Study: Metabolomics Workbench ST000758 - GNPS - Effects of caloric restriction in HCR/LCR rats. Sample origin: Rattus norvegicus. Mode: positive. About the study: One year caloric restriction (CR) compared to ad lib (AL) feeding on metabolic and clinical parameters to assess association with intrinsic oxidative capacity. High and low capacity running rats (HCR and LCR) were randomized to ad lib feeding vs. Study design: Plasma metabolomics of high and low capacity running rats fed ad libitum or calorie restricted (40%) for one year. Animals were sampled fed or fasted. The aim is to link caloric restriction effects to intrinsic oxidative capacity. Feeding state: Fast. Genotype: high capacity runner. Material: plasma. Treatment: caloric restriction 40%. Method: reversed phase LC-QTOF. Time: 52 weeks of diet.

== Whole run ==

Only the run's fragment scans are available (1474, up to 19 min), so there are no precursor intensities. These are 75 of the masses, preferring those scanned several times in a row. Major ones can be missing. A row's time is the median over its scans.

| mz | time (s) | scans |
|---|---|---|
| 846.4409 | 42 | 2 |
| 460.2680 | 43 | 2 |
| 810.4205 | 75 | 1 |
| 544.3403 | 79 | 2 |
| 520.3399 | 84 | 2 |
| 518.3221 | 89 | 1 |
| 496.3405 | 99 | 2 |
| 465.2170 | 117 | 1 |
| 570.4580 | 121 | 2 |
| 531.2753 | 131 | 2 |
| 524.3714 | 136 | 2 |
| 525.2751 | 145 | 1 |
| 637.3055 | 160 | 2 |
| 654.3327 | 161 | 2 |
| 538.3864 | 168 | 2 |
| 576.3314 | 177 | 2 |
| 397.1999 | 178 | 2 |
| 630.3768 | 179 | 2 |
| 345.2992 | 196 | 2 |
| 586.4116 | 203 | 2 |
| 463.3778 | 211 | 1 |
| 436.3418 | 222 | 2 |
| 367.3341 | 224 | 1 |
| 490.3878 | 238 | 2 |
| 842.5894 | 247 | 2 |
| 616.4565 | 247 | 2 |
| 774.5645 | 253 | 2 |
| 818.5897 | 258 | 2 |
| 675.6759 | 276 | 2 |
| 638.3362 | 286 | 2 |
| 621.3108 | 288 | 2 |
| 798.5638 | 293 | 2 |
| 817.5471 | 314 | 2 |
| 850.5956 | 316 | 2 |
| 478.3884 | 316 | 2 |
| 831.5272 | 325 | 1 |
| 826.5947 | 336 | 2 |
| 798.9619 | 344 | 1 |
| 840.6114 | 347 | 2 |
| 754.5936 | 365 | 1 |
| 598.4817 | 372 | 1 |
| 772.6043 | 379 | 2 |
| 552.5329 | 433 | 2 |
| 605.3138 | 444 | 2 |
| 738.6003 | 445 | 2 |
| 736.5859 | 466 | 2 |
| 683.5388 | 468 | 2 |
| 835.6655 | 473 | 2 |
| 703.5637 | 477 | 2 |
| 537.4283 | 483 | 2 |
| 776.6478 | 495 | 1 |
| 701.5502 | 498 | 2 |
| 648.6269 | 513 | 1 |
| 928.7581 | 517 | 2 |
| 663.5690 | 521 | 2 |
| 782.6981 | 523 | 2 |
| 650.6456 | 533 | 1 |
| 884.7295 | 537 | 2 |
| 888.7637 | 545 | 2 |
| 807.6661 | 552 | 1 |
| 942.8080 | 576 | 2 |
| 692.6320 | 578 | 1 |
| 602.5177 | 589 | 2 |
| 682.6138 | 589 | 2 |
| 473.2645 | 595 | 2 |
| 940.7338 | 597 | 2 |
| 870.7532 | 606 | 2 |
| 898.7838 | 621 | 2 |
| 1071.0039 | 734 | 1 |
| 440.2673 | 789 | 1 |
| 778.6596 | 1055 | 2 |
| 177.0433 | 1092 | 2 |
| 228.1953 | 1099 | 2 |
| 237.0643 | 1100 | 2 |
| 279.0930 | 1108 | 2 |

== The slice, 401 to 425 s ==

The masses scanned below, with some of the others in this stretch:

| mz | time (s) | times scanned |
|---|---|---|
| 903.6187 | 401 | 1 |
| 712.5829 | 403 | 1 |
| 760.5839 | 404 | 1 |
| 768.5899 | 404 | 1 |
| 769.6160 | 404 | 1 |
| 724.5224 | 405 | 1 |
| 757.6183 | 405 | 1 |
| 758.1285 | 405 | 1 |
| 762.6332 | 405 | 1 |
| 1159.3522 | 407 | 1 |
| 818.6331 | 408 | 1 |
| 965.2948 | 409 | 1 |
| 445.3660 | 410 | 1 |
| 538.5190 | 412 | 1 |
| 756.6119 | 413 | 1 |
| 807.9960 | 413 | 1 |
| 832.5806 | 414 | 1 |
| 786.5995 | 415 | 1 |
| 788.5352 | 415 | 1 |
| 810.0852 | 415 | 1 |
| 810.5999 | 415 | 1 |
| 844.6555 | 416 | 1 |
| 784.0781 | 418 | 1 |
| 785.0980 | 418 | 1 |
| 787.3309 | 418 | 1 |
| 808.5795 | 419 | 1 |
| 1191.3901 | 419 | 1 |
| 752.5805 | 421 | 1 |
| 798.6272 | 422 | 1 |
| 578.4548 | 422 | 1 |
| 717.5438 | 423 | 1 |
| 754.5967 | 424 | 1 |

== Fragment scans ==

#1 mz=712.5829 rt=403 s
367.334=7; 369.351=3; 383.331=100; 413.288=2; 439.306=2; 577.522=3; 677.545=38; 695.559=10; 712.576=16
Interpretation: Mass differences fit NH3 to 695.559. Ranked ion formulas (unconfirmed): C40H78N3O7+ 0.37.

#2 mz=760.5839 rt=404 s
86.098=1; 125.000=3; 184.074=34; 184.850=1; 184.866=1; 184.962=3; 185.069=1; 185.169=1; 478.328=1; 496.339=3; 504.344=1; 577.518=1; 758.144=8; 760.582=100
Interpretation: [M+H]+ of PC 34:1, C42H82NO8P (rule-based lipid annotation). Only the total of carbons and double bonds is known.
Assigned peaks:
  125.000 C2H6O4P+
  184.074 C5H15NO4P+
  496.339 C24H51NO7P+
  760.582 C42H83NO8P+ precursor

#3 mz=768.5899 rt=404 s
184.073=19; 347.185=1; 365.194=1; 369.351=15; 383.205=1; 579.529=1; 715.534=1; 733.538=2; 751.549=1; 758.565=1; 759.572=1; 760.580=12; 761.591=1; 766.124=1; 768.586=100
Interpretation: Level 3: PC O-36:4 | C44H82NO7P | [M+H]+. Only the total of carbons and double bonds is known.
Assigned peaks:
  184.073 C5H15NO4P+
  369.351 C27H45+
  768.586 C44H83NO7P+ precursor

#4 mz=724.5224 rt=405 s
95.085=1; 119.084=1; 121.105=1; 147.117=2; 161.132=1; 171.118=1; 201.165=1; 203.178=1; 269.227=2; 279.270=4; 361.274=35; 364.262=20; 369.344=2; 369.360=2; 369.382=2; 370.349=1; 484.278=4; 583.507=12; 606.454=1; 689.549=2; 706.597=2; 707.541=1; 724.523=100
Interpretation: [M+H]+ of C41H74NO7P. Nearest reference: PE O-36:5; the fit is partial. Only the total of carbons and double bonds is known. Compound class: ether phosphatidylethanolamine.
Assigned peaks:
  95.085 C7H11+
  147.117 C11H15+
  161.132 C12H17+
  171.118 C13H15+
  201.165 C15H21+
  269.227 C20H29+
  279.270 C19H35O+
  361.274 C23H37O3+
  364.262 C18H39NO4P+
  583.507 C39H67O3+
  724.523 C41H75NO7P+ precursor

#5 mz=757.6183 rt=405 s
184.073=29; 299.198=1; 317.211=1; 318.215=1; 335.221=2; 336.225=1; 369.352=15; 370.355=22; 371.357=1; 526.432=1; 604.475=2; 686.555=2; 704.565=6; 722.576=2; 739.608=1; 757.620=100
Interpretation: SM 38:2;O2, C43H85N2O6P, [M+H]+; sphingomyelin by its class-specific fragments.
Assigned peaks:
  184.073 C5H15NO4P+
  317.211 C20H29O3+
  369.352 C27H45+
  604.475 C33H67NO6P+
  739.608 C43H84N2O5P+
  757.620 C43H86N2O6P+ precursor

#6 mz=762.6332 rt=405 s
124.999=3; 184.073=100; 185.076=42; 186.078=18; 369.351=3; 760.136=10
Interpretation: ether phosphatidylcholine; PC O-35:0; C43H88NO7P; [M+H]+.
Assigned peaks:
  184.073 C5H15NO4P+

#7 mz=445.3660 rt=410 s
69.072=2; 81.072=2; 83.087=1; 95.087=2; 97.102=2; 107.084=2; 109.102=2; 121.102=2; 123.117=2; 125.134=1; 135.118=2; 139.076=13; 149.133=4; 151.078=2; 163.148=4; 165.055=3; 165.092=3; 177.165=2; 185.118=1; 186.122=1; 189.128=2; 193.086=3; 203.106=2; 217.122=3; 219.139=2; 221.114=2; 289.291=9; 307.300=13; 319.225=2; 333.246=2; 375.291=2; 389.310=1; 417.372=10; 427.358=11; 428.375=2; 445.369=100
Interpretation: Composition C29H49O3+; not identified further.
Assigned peaks:
  97.102 C7H13+
  121.102 C9H13+
  123.117 C9H15+
  135.118 C10H15+
  139.076 C8H11O2+
  149.133 C11H17+
  163.148 C12H19+
  165.055 C9H9O3+
  165.092 C10H13O2+
  185.118 C10H17O3+
  189.128 C13H17O+
  193.086 C11H13O3+
  203.106 C13H15O2+
  217.122 C14H17O2+
  219.139 C14H19O2+
  307.300 C21H39O+
  375.291 C24H39O3+
  417.372 C28H49O2+
  427.358 C29H47O2+
  445.369 C29H49O3+ precursor

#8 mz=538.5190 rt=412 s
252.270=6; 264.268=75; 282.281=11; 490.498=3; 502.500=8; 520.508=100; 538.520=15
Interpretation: ceramide; Cer 18:1;O2/16:0; C34H67NO3; [M+H]+. Double-bond positions are not determined.
Assigned peaks:
  252.270 C17H34N+
  264.268 C18H34N+
  282.281 C18H36NO+
  502.500 C34H64NO+
  520.508 C34H66NO2+
  538.520 C34H68NO3+ precursor

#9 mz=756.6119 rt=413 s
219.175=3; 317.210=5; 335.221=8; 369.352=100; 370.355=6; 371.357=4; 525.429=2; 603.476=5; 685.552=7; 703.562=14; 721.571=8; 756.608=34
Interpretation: [M+NH4]+ of C47H78O6; best candidate, uncertain: CCCCCC(O)C=CC1C(O)CC(O)C1CC(=O)CCCCC(=O)OC1CCC2(C)C(=CCC3C2CCC2(C)C(C(C)CCCC(C)C)CCC32)C1. Class: Steroids and steroid derivatives.
Assigned peaks:
  335.221 C20H31O4+
  369.352 C27H45+
  756.608 C47H82NO6+ precursor
Candidates for C47H78O6 [M+NH4]+, with the chance of each:
  0.56 CCCCCC(O)C=CC1C(O)CC(O)C1CC(=O)CCCCC(=O)OC1CCC2(C)C(=CCC3C2CCC2(C)C(C(C)CCCC(C)C)CCC32)C1
  0.25 CCCCCC(O)C=CC1OC(O)CC(O)C1CC=CCCCC(=O)OC1CCC2(C)C(=CCC3C2CCC2(C)C(C(C)CCCC(C)C)CCC32)C1
  0.19 not listed

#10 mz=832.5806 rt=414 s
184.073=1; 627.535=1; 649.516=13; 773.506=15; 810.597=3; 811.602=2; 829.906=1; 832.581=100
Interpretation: Composition C46H84NNaO8P+; not identified further. Another ion of the same compound would help confirm this.

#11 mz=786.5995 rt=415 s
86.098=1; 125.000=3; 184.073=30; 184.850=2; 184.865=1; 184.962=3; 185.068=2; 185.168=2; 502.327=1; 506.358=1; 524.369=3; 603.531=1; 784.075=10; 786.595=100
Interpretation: PC 36:2, C44H84NO8P, [M+H]+; phosphatidylcholine by its class-specific fragments. Sum composition; the individual chains are not resolved.
Assigned peaks:
  125.000 C2H6O4P+
  184.073 C5H15NO4P+
  502.327 C26H49NO6P+
  786.595 C44H85NO8P+ precursor

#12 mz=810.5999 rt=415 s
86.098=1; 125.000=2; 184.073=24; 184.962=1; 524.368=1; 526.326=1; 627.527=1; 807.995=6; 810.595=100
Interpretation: Lipid: PC 38:4 (C46H84NO8P, [M+H]+). Sum composition; the individual chains are not resolved.
Assigned peaks:
  125.000 C2H6O4P+
  184.073 C5H15NO4P+
  810.595 C46H85NO8P+ precursor

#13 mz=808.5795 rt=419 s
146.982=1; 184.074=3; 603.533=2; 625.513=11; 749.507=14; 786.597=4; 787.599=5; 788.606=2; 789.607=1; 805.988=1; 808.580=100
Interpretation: Comes out with scan 11, and the two masses fit one molecule, C44H84NO8P, as [M+H]+ there and [M+Na]+ here. The ion is then C44H84NNaO8P+.
Assigned peaks:
  146.982 C2H5NaO4P+
  749.507 C41H75NaO8P+
  808.580 C44H84NNaO8P+ precursor

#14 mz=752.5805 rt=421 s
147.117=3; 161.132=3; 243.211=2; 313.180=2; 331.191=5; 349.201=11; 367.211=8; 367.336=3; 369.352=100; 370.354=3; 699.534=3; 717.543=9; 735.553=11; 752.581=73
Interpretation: Ion C47H78NO6+, likely [M+NH4]+ of C47H74O6; structure open. Class: Steroids and steroid derivatives.
Assigned peaks:
  331.191 C20H27O4+
  349.201 C20H29O5+
  367.211 C20H31O6+
  369.352 C27H45+
  717.543 C47H73O5+
  735.553 C47H75O6+
  752.581 C47H78NO6+ precursor

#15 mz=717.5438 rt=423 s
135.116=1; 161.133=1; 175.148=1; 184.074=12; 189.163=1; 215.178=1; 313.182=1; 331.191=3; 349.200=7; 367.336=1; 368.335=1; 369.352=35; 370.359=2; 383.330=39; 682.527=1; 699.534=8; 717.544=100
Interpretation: Elutes with scan 14, and the two masses fit one molecule, C47H74O6, as [M+NH4]+ there and [M+H-H2O]+ here. Without that clue: Mass differences fit H2O to 699.534. Ranked ion formulas (unconfirmed): C42H73N2O7+ 0.36; C45H74NaO5+ 0.18.

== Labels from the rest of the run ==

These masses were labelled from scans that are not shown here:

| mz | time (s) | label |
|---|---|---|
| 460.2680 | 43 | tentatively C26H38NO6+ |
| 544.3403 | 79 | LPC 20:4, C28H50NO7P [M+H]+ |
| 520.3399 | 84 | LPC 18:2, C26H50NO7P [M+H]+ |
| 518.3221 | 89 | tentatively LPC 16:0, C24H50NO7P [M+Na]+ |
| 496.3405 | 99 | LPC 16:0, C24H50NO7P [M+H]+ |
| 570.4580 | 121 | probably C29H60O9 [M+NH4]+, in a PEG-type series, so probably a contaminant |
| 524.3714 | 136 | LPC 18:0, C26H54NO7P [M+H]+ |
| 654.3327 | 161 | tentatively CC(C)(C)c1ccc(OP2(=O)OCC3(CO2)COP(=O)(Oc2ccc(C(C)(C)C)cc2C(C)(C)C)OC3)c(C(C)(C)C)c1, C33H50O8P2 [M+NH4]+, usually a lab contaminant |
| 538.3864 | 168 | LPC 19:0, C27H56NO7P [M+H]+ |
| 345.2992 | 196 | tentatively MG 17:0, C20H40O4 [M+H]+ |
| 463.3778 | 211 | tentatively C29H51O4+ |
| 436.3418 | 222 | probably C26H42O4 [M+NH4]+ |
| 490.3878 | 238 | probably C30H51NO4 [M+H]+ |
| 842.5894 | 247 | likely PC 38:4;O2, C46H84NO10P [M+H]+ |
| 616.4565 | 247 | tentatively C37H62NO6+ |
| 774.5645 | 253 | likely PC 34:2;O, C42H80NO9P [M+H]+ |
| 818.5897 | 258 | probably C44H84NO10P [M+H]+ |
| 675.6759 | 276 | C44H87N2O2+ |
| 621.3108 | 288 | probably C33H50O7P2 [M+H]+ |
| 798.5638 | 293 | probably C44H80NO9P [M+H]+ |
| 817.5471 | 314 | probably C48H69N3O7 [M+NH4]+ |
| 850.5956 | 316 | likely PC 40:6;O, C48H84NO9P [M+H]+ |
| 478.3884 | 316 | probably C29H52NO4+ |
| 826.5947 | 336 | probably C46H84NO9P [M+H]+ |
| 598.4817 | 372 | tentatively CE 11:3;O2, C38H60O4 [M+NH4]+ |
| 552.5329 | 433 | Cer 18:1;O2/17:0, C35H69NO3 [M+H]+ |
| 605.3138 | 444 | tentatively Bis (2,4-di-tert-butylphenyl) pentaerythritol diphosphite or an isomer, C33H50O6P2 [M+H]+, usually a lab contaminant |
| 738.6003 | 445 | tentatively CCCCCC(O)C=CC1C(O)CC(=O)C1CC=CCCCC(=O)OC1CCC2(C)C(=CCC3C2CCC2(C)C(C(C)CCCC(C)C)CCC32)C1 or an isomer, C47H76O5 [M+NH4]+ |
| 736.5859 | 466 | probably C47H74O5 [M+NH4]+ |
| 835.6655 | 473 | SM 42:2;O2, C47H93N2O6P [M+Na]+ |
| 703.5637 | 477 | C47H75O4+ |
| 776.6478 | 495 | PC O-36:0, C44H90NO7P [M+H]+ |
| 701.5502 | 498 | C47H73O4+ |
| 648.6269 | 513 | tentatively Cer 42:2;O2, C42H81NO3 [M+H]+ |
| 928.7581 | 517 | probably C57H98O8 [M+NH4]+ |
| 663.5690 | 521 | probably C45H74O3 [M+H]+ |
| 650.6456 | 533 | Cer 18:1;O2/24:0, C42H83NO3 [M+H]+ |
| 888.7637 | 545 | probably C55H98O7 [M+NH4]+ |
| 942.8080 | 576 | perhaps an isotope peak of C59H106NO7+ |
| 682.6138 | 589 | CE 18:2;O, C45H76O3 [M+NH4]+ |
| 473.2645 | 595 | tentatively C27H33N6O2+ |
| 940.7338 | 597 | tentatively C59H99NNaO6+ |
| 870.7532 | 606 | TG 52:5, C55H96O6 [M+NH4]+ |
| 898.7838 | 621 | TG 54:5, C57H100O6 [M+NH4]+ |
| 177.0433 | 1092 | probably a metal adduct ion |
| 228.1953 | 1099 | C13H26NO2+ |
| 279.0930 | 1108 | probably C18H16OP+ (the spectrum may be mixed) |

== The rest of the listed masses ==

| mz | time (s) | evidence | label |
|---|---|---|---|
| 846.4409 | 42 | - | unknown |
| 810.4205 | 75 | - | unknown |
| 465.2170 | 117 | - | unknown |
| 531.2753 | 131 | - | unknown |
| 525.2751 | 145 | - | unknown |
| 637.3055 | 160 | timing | probably [M+H]+ of the molecule that gives 654.3327 (C33H50O8P2), usually a lab contaminant |
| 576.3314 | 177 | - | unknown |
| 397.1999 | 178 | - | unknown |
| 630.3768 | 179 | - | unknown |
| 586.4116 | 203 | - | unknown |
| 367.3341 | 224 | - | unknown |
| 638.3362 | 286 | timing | probably [M+NH4]+ of the molecule that gives 621.3108 (C33H50O7P2) |
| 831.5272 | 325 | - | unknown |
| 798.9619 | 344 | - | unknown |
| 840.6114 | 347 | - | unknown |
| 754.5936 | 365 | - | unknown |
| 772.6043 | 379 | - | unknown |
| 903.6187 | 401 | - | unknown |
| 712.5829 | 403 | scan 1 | unknown |
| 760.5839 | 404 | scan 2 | PC 34:1, C42H82NO8P [M+H]+ |
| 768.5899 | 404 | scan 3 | PC O-36:4, C44H82NO7P [M+H]+ |
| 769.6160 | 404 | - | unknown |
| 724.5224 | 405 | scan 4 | tentatively PE O-36:5 or an isomer, C41H74NO7P [M+H]+ |
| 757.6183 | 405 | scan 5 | SM 38:2;O2, C43H85N2O6P [M+H]+ |
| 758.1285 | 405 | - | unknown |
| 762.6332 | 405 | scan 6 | PC O-35:0, C43H88NO7P [M+H]+ |
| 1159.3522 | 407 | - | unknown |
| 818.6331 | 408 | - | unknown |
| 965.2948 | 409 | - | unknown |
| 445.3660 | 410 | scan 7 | C29H49O3+ |
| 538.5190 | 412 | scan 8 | Cer 18:1;O2/16:0, C34H67NO3 [M+H]+ |
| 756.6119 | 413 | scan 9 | tentatively CCCCCC(O)C=CC1C(O)CC(O)C1CC(=O)CCCCC(=O)OC1CCC2(C)C(=CCC3C2CCC2(C)C(C(C)CCCC(C)C)CCC32)C1, C47H78O6 [M+NH4]+ |
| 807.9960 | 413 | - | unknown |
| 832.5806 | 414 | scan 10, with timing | probably [M+Na]+ of the molecule that gives 810.5999 (PC 38:4) |
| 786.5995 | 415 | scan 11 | PC 36:2, C44H84NO8P [M+H]+ |
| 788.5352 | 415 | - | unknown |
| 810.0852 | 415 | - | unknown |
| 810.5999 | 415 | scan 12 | PC 38:4, C46H84NO8P [M+H]+ |
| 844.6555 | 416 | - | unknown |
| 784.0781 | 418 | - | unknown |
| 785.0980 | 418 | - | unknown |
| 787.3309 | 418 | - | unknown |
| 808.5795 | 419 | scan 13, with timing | probably [M+Na]+ of the molecule that gives 786.5995 (PC 36:2) |
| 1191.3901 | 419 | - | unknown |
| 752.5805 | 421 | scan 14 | probably C47H74O6 [M+NH4]+ |
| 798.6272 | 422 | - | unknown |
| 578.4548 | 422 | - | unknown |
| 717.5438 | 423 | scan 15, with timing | probably [M+H-H2O]+ of the molecule that gives 752.5805 (C47H74O6) |
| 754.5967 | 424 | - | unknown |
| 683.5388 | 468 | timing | probably [M+H-2H2O]+ of the molecule that gives 736.5859 (C47H74O5) |
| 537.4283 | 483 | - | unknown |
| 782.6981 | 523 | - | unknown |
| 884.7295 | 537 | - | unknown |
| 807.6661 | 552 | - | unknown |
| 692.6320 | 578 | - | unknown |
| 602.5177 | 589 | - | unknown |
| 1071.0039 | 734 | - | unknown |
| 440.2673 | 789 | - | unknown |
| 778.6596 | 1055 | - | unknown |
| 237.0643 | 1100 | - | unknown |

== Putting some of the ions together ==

- At 161 s, 2 masses probably come from one molecule, tentatively CC(C)(C)c1ccc(OP2(=O)OCC3(CO2)COP(=O)(Oc2ccc(C(C)(C)C)cc2C(C)(C)C)OC3)c(C(C)(C)C)c1 (C33H50O8P2), usually a lab contaminant: 654.3327 [M+NH4]+ and 637.3055 [M+H]+.
- At 288 s, 2 masses probably come from one molecule, C33H50O7P2: 621.3108 [M+H]+ and 638.3362 [M+NH4]+.
- At 415 s, 2 masses probably come from one molecule, PC 36:2 (C44H84NO8P): 786.5995 [M+H]+ and 808.5795 [M+Na]+.
- At 415 s, 2 masses probably come from one molecule, PC 38:4 (C46H84NO8P): 810.5999 [M+H]+ and 832.5806 [M+Na]+.
- At 421 s, 2 masses probably come from one molecule, C47H74O6: 752.5805 [M+NH4]+ and 717.5438 [M+H-H2O]+.
- At 466 s, 2 masses probably come from one molecule, C47H74O5: 736.5859 [M+NH4]+ and 683.5388 [M+H-2H2O]+.